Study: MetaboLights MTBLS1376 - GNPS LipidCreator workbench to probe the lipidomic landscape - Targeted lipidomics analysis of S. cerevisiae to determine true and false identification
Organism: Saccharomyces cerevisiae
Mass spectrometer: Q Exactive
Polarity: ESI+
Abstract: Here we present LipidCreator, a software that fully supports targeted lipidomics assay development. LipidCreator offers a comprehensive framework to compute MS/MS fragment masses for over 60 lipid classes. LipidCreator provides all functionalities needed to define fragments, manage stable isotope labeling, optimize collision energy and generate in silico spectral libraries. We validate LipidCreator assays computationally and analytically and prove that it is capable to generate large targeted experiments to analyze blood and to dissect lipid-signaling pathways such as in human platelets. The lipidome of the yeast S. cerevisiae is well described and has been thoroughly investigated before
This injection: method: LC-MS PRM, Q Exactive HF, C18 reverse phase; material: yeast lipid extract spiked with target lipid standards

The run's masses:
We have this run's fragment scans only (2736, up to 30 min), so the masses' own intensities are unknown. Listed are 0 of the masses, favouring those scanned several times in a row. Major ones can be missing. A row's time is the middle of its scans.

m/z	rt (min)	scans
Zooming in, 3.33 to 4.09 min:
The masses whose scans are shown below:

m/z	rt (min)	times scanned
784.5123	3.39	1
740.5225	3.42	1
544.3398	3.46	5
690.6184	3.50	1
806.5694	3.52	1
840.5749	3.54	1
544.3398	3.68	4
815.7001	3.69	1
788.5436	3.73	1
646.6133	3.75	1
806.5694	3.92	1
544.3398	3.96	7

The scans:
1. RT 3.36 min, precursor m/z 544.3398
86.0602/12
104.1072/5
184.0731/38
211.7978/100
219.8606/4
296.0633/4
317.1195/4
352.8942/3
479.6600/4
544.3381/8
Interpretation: Fragments are those of a lysophosphatidylcholine. Mass fits LPC 20:4, C28H50NO7P, as [M+H]+.
Fragment ions: 544.3381: precursor; 184.0731: C5H15NO4P+; 104.1072: C5H14NO+; 86.0602: C4H8NO+

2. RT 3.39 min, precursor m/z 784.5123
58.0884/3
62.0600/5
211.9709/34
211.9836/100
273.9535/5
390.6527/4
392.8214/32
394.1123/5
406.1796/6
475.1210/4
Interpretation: Tentatively the lipid PS 36:4 (C42H74NO10P, [M+H]+). (p = 0.57).
Fragment ions: 62.0600: C2H8NO+

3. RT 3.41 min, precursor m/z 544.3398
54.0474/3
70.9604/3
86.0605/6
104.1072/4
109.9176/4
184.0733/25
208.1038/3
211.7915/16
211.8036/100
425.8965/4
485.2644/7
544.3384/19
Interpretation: The ion is C28H51NO7P+. Much of the strong signal is not assigned to this ion.

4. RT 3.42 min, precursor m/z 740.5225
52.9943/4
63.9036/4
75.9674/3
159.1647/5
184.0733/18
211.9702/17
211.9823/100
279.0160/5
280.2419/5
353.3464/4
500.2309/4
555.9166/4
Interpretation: Tentative composition C41H75NO8P+. This scan alone may not settle the call.

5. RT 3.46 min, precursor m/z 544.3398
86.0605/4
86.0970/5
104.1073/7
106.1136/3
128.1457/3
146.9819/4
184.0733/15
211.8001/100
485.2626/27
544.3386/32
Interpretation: Tentative composition C28H51NO7P+. This scan alone may not settle the call. Much of the strong signal is not assigned to this ion.

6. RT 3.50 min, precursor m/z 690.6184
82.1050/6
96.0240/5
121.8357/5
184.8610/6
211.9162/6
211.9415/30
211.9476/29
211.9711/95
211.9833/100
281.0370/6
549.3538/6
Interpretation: Likely inorganic or metal-containing ion. (p = 0.65)

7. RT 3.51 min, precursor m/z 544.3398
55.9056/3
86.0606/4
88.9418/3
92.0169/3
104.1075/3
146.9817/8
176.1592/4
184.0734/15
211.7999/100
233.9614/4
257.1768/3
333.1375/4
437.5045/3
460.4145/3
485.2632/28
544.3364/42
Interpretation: Tentative composition C28H51NO7P+. This scan alone may not settle the call. Much of the strong signal is not assigned to this ion.

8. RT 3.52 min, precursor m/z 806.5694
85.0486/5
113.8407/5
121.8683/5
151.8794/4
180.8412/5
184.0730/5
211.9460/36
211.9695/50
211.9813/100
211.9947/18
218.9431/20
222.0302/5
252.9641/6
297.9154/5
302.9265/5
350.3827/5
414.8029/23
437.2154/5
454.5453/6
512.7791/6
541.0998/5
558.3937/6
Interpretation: Tentative composition C46H81NO8P+. Much of the strong signal is not assigned to this ion.

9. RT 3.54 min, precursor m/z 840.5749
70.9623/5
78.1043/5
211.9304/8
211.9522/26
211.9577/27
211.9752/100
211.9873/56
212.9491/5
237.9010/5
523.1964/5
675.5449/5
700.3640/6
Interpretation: Tentative composition C46H83NO10P+. This scan alone may not settle the call. (p = 0.73).
Fragment ions: 211.9873: C8H5O5P+•

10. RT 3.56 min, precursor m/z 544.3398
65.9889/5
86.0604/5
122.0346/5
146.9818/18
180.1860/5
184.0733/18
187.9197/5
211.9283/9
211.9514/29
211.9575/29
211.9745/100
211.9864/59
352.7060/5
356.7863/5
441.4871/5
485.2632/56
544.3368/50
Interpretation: Small ions: 122.0346 C5H4N3O+, 86.0604 C4H8NO+. Formula: undetermined. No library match.

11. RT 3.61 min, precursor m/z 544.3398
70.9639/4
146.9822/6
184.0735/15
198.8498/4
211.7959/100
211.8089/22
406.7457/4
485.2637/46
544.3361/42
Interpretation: Tentative composition C28H51NO7P+. This scan alone may not settle the call. Much of the strong signal is not assigned to this ion.

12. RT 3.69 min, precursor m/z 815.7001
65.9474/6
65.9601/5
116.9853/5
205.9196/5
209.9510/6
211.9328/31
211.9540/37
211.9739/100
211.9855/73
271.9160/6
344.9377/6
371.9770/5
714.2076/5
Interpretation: Tentative composition C47H96N2O6P+.

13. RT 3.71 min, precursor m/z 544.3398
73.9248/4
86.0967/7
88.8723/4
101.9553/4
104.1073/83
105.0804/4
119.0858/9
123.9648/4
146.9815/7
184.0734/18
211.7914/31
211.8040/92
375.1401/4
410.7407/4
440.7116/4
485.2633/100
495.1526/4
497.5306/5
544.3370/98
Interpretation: Tentative composition C28H51NO7P+.

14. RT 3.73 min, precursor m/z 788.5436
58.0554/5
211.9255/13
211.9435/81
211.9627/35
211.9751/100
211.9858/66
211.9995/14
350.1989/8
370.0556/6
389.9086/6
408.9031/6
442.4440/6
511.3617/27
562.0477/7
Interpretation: Tentative composition C42H79NO10P+.

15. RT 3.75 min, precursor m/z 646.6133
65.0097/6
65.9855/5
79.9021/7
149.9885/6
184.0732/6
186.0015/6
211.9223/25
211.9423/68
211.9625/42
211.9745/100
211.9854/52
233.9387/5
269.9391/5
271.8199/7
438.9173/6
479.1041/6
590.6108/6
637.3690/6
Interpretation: Likely inorganic or metal-containing ion. (p = 0.80)

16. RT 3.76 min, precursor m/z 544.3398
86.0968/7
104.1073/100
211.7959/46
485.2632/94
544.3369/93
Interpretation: Small ions: 104.1073 C5H14NO+, 86.0968 C5H12N+. Possible markers: 104.1073 (choline). Formula: undetermined. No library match.

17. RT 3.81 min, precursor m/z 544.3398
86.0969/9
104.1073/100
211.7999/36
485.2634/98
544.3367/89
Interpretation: C26H52NNaO7P+; most likely C26H52NO7P as [M+Na]+. No structure assigned. (p = 0.95). Likely class: Glycerophospholipids.
Fragment ions: 544.3367: precursor; 485.2634: C23H43NaO7P+ loss of C3H9N; 104.1073: C5H14NO+; 86.0969: C5H12N+

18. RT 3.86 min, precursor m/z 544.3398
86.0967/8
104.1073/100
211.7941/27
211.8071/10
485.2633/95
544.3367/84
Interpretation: Small ions: 104.1073 C5H14NO+, 86.0967 C5H12N+. Possible markers: 104.1073 (choline). Formula: undetermined. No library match.

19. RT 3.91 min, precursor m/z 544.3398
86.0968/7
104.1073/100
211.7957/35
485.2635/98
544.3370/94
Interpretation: Small ions: 104.1073 C5H14NO+, 86.0968 C5H12N+. Possible markers: 104.1073 (choline). Formula: undetermined. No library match.

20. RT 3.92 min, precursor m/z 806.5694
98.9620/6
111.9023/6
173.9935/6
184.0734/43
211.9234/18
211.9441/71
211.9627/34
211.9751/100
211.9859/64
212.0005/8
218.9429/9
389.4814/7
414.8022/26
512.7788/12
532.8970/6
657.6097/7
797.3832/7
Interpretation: C46H81NO8P+; most likely C46H80NO8P as [M+H]+. No structure assigned.

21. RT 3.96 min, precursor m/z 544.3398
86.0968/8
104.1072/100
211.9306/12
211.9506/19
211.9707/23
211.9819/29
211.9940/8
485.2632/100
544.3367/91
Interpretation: C26H52NNaO7P+; most likely C26H52NO7P as [M+Na]+. No structure assigned. (p = 0.80). Likely class: Glycerophospholipids.
Fragment ions: 544.3367: precursor; 485.2632: C23H43NaO7P+ loss of C3H9N; 211.9940: C2H8NNaO7P+; 104.1072: C5H14NO+; 86.0968: C5H12N+

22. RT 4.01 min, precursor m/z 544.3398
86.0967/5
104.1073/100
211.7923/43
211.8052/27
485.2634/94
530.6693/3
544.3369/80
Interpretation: Small ions: 104.1073 C5H14NO+, 86.0967 C5H12N+. Possible markers: 104.1073 (choline). Formula: undetermined. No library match.

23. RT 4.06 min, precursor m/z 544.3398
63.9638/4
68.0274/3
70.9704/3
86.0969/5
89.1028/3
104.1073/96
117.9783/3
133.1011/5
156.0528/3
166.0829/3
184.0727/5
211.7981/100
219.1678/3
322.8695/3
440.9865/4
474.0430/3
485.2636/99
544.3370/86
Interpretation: Small ions: 133.1011 C10H13+, 104.1073 C5H14NO+. Possible markers: 104.1073 (choline). Formula: undetermined. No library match.

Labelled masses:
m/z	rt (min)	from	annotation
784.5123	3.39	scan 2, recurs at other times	tentatively PS 36:4, C42H74NO10P [M+H]+ (perhaps background, or a peak's tail)
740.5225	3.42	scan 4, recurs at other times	tentatively C41H75NO8P+ (perhaps background, or a peak's tail)
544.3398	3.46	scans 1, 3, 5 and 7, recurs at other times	LPC 20:4, C28H50NO7P [M+H]+ (perhaps background, or a peak's tail)
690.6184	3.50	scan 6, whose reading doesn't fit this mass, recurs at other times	unassigned (perhaps background, or a peak's tail)
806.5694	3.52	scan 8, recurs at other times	tentatively C46H81NO8P+ (the spectrum may be mixed) (perhaps background, or a peak's tail)
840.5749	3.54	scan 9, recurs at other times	tentatively C46H83NO10P+ (perhaps background, or a peak's tail)
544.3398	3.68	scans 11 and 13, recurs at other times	tentatively C28H51NO7P+ (the spectrum may be mixed) (perhaps background, or a peak's tail)
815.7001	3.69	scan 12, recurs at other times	tentatively C47H96N2O6P+ (perhaps background, or a peak's tail)
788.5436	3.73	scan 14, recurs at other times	tentatively C42H79NO10P+ (perhaps background, or a peak's tail)
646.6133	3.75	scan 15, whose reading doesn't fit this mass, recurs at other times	unassigned (perhaps background, or a peak's tail)
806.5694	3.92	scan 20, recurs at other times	probably C46H80NO8P [M+H]+ (perhaps background, or a peak's tail)
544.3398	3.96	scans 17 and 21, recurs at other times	probably C26H52NO7P [M+Na]+ (perhaps background, or a peak's tail)